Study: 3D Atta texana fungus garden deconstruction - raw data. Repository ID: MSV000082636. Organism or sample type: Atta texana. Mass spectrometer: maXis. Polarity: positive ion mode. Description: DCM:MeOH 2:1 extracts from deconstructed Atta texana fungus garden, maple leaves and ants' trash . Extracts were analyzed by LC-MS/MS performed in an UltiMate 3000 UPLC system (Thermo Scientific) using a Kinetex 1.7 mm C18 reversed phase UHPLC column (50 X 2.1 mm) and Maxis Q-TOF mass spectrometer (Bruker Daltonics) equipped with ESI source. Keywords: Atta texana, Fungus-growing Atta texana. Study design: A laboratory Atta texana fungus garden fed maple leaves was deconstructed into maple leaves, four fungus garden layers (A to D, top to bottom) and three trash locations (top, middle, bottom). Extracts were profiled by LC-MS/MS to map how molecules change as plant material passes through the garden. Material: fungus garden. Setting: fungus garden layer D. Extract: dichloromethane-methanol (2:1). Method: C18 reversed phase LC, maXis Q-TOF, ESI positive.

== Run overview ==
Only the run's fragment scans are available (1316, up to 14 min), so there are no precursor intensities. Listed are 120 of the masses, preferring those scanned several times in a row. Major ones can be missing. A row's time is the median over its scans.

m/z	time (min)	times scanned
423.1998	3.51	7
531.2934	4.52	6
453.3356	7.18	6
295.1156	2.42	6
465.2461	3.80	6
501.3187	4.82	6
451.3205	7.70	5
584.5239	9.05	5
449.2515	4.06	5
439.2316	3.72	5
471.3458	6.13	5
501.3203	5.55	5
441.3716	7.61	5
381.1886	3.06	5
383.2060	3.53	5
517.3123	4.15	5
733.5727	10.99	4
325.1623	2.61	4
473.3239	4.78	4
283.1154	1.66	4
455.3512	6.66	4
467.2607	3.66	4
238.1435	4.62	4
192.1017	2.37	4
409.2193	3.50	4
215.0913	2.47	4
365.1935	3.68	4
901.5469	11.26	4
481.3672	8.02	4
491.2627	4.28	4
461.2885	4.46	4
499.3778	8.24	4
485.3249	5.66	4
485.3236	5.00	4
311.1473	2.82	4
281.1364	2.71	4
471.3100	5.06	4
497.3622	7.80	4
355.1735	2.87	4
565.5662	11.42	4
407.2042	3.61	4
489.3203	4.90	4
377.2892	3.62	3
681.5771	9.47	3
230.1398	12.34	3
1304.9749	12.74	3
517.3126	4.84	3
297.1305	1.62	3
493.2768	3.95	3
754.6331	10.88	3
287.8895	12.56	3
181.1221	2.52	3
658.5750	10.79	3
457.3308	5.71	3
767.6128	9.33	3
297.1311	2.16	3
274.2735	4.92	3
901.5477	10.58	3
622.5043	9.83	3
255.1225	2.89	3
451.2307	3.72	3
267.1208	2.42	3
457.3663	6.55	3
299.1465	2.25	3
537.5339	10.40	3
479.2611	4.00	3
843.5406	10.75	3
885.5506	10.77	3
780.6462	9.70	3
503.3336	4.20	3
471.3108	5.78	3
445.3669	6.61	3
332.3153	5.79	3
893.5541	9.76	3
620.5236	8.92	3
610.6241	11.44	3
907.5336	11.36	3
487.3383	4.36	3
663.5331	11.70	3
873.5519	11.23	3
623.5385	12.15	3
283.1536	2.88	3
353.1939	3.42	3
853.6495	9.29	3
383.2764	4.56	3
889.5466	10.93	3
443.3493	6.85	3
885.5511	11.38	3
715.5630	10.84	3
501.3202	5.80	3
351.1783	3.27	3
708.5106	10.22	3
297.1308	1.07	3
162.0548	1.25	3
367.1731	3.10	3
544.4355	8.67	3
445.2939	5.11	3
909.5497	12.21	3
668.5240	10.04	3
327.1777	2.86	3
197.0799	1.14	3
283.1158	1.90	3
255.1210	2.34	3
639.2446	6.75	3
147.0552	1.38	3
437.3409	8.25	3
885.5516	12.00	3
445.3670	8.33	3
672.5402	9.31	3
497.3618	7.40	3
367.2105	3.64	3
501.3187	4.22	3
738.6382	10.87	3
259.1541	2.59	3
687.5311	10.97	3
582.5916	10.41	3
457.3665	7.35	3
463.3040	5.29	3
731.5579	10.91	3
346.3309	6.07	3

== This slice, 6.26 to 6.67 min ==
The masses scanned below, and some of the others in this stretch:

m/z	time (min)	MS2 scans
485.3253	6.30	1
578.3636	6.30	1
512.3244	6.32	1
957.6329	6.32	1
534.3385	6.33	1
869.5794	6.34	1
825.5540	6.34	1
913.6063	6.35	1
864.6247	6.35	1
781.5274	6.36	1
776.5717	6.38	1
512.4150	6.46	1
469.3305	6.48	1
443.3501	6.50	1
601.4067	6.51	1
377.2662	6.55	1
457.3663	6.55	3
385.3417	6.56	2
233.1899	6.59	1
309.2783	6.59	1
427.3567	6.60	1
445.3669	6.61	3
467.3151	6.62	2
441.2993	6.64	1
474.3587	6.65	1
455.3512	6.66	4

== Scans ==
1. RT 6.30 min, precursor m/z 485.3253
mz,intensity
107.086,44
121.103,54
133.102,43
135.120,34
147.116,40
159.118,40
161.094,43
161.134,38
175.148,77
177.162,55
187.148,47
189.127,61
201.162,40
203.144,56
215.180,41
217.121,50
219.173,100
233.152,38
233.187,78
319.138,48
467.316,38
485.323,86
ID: Neutral losses: H2O to 467.316. Fragment formulas: 219.173 C15H23O+, 189.127 C13H17O+, 187.148 C14H19+, 175.148 C13H19+. Ion formula C30H45O5+; adduct and structure open.

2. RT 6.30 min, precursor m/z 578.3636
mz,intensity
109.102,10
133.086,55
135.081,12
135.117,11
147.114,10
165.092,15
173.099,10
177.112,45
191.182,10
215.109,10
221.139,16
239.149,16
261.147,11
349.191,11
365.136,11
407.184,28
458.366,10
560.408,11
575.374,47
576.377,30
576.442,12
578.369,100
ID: Fragments with one fitting formula: 165.092 C10H13O2+, 135.081 C9H11O+.

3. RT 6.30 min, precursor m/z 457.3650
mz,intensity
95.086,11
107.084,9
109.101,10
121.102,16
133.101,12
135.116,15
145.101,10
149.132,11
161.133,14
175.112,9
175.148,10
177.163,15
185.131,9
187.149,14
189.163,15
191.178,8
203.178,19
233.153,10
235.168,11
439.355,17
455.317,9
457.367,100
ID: Neutral losses: H2O to 439.355. Assigned ions: 439.355 C30H47O2+, 189.163 C14H21+, 177.163 C13H21+, 161.133 C12H17+. Tentative composition C30H49O3+. (p = 0.87)

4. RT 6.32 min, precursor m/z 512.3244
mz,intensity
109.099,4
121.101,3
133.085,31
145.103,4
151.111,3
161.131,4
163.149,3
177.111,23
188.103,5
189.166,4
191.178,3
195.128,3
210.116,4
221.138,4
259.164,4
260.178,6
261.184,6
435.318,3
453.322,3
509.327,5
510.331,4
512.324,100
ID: Fragments with one fitting formula: 163.149 C12H19+.

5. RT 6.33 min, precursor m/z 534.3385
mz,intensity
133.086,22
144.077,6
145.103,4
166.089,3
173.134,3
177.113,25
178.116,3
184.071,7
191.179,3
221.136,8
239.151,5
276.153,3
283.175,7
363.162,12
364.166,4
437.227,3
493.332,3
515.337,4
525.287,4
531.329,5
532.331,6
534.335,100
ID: Fragments with one fitting formula: 144.077 C5H10N3O2+.

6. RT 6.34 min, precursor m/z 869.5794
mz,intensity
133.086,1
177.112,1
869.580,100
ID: Likely formula C42H86O16 ([M+Na]+, ion C42H86NaO16+). Another ion of the same compound would help confirm this. (p = 0.75)

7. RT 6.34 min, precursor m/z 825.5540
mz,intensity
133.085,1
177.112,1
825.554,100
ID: Likely formula C40H82O15 ([M+Na]+, ion C40H82NaO15+). Another ion of the same compound would help confirm this. (p = 0.70)

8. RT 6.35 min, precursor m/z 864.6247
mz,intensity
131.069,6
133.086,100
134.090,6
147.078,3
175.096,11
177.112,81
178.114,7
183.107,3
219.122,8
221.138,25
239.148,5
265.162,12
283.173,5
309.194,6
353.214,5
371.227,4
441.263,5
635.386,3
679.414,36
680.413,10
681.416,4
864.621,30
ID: Appears at about the same time as scan 6, and together they fit one molecule, C42H86O16, as [M+Na]+ there and [M+NH4]+ here. So this ion is probably C42H90NO16+.
Chance of each structure for C42H86O16 [M+NH4]+: CCCCCCCCCCCCOCCOCCOCCOCCOCCOCCOCCOCCOCCOCCOCCOCCOCCOCCOCCO (50%); none of these (50%)

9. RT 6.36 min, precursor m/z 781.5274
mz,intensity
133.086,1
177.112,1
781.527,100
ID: Tentatively CCCCCCCCCCCCOCCOCCOCCOCCOCCOCCOCCOCCOCCOCCOCCOCCOCCO or a related isomer (C38H78O14, [M+Na]+). Another ion of the same compound would help confirm this. (p = 0.65)

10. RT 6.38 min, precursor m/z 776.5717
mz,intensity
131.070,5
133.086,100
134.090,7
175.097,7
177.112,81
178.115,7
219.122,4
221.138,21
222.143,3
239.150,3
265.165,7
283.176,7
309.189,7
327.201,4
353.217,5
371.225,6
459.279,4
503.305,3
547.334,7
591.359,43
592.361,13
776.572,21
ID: Elutes with scan 9, and together they fit one molecule, C38H78O14, as [M+Na]+ there and [M+NH4]+ here. Peaks explained: 591.359 C26H55O14+, 547.334 C24H51O13+, 283.176 C12H27O7+, 265.165 C12H25O6+, 221.138 C10H21O5+, 177.112 C8H17O4+. Likely CCCCCCCCCCCCOCCOCCOCCOCCOCCOCCOCCOCCOCCOCCOCCOCCOCCO or a close isomer (C38H78O14, [M+NH4]+). (p = 0.71)

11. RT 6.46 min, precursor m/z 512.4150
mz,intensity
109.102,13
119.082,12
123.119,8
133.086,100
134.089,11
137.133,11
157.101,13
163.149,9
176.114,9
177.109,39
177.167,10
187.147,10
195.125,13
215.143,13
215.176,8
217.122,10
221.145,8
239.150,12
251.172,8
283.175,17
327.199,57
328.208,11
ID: Likely formula C26H54O8 ([M+NH4]+, ion C26H58NO8+). (p = 0.75).
Chance of each structure for C26H54O8 [M+NH4]+: Dodecylheptaglycol, CCCCCCCCCCCCOCCOCCOCCOCCOCCOCCOCCO (38%); none of these (62%)

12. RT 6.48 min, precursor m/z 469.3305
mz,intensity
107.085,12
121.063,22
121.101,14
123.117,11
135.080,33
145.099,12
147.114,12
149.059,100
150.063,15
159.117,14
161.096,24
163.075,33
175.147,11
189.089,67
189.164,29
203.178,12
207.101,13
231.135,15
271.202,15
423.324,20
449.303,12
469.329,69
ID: Assigned product ions: 189.164 C14H21+, 163.075 C10H11O2+, 149.059 C9H9O2+, 135.080 C9H11O+. Likely formula C30H44O4 ([M+H]+, ion C30H45O4+). (p = 0.91).
Chance of each structure for C30H44O4 [M+H]+: 3-oxoglycyrrhetinic acid, CC1(C(=O)O)CCC2(C)CCC3(C)C(=CC(=O)C4C5(C)CCC(=O)C(C)(C)C5CCC43C)C2C1 (35%); CC1CCC2(C(=O)O)CCC3(C)C(=CC(=O)C4C5(C)CCC(=O)C(C)(C)C5CCC43C)C2C1C (6%); CC1(C(=O)O)CCC2(C)CCC3(C)C(=CC(=O)C4C5(C)CC6OC6C(C)(C)C5CCC43C)C2C1 (4%); CC1(C)CCC2(C(=O)O)CCC3(C)C(=CC(=O)C4C5(C)CCC(=O)C(C)(C)C5CCC43C)C2C1 (4%); CC1(C(=O)O)CCC2(C)CCC3(C)C(=CC(=O)C4C5(C)C(O)C=CC(C)(C)C5CCC43C)C2C1 (3%); none of these (48%)

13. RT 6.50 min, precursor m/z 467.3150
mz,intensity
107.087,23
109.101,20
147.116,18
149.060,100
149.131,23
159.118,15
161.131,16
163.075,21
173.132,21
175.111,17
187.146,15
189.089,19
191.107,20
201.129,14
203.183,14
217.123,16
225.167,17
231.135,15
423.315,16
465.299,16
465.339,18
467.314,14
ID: Peaks explained: 173.132 C13H17+, 149.060 C9H9O2+. Tentative composition C30H43O4+.

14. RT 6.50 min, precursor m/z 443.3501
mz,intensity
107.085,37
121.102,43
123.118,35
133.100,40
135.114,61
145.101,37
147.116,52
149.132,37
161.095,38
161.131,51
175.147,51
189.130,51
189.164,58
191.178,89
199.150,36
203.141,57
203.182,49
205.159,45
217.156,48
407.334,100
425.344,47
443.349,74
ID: Fragments with one fitting formula: 149.132 C11H17+, 147.116 C11H15+, 107.085 C8H11+.

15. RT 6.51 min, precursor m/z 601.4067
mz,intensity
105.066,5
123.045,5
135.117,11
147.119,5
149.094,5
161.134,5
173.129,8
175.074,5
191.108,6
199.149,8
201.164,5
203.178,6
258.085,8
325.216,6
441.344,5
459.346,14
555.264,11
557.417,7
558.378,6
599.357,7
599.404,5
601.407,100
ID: Neutral losses: CO2 to 557.417. Fragments with one fitting formula: 123.045 C7H7O2+.

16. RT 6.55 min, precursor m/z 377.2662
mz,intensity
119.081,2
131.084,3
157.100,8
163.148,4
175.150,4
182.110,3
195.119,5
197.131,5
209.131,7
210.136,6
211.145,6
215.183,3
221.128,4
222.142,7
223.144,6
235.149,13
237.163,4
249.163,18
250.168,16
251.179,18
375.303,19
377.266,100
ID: Fragments with one fitting formula: 163.148 C12H19+, 119.081 C4H11N2O2+.

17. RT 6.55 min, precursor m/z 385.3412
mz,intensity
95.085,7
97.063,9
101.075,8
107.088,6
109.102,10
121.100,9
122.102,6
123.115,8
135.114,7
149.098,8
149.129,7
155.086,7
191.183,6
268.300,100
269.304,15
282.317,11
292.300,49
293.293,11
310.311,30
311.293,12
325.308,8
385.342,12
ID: Tentative composition C22H45N2O3+. This scan alone may not settle the call. (p = 0.79)

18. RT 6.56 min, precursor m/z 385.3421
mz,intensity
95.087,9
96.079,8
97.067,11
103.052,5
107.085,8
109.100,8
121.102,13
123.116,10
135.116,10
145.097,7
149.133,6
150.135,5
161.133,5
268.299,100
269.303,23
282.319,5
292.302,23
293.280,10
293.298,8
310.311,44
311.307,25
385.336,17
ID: Neutral losses: C2H5NO2 to 310.311. Tentative composition C22H45N2O3+. This scan alone may not settle the call. (p = 0.79)

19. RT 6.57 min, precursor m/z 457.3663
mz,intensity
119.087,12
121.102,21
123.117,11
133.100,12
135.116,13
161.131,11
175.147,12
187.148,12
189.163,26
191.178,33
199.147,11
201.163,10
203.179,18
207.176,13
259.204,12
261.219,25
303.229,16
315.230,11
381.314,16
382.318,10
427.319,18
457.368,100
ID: Ion formula C30H49O3+; adduct and structure open.

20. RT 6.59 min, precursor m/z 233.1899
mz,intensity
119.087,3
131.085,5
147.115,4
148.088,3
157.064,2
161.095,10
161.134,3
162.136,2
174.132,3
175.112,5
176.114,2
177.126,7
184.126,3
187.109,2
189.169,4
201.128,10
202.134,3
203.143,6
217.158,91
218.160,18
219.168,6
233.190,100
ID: Likely formula C16H24O ([M+H]+, ion C16H25O+). This scan alone may not settle the call. (p = 0.80)

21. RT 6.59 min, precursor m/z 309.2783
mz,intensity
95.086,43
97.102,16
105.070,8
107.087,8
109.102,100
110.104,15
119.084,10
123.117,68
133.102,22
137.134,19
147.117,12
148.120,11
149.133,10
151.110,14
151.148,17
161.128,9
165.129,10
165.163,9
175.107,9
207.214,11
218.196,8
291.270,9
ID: Ion formula C20H37O2+; adduct and structure open. (p = 1.00)

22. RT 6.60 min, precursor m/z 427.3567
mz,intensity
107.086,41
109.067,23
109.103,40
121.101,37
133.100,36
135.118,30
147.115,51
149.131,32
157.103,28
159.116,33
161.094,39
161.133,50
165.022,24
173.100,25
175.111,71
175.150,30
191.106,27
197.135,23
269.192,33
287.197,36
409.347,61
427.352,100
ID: Neutral losses: H2O to 409.347. Fragments with one fitting formula: 161.133 C12H17+, 107.086 C8H11+.

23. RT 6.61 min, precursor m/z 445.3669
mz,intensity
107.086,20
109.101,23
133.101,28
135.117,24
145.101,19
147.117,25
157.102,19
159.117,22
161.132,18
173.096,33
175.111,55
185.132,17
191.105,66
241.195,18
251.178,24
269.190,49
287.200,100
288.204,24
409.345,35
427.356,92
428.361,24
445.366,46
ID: Neutral losses: H2O to 427.356, 2 H2O to 409.345. Likely formula C29H48O3 ([M+H]+, ion C29H49O3+). (p = 0.85)

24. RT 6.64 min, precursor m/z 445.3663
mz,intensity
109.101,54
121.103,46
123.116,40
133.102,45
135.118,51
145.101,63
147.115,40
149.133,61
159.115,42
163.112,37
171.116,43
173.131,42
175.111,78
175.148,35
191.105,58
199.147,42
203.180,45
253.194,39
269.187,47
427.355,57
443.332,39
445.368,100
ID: Ion formula C29H49O3+; adduct and structure open. (p = 0.97).
Chance of each structure for C29H48O3 [M+H]+: C=C1C(=CC=C2CCCC3(C)C2CCC3C(C)CCCC(O)(CC)CC)CC(O)CC1O (6%); C=C1C(=CC=C2CCCC3(C)C2CCC3C(C)CCCC(C)(C)O)CC(O)C(C)(C)C1O (5%); none of these (89%)

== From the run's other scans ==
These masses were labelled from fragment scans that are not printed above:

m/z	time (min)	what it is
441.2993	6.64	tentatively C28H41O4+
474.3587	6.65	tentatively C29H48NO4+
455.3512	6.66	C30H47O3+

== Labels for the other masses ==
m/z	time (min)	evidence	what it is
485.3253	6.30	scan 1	probably C30H45O5+
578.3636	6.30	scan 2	unknown
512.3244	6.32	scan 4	unknown
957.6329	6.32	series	probably a PEG-type polymer or detergent, one of a series 44.026 Da apart in neutral mass
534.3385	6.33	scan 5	unknown
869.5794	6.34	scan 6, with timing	probably [M+Na]+ of the molecule that gives 864.6247 (C42H86O16)
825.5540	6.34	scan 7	probably C40H82O15 [M+Na]+, in a PEG-type series, so probably a contaminant
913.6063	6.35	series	probably a PEG-type polymer or detergent, one of a series 44.026 Da apart in neutral mass
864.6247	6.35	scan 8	probably C42H86O16 [M+NH4]+
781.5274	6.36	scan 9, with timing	probably [M+Na]+ of the molecule that gives 776.5717 (C38H78O14), usually a lab contaminant
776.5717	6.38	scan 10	likely CCCCCCCCCCCCOCCOCCOCCOCCOCCOCCOCCOCCOCCOCCOCCOCCOCCO or an isomer, C38H78O14 [M+NH4]+, usually a lab contaminant
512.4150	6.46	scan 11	probably C26H54O8 [M+NH4]+
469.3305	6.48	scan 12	probably C30H44O4 [M+H]+
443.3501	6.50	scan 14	unknown
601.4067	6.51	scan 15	unknown
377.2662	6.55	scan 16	unknown
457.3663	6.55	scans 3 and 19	tentatively C30H49O3+
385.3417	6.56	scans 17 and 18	tentatively C22H45N2O3+
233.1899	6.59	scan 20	probably C16H24O [M+H]+
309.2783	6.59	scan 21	C20H37O2+
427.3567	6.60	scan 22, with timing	probably [M+H-H2O]+ of the molecule that gives 445.3669 (C29H48O3)
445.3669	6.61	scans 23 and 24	probably C29H48O3 [M+H]+
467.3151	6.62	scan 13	tentatively C30H43O4+

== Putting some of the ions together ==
- At 6.35 min, 2 masses probably come from one molecule, C42H86O16: 864.6247 [M+NH4]+ and 869.5794 [M+Na]+.
- At 6.38 min, 2 masses probably come from one molecule, likely CCCCCCCCCCCCOCCOCCOCCOCCOCCOCCOCCOCCOCCOCCOCCOCCOCCO or an isomer (C38H78O14), usually a lab contaminant: 776.5717 [M+NH4]+ and 781.5274 [M+Na]+.
- At 6.61 min, 2 masses probably come from one molecule, C29H48O3: 445.3669 [M+H]+ and 427.3567 [M+H-H2O]+.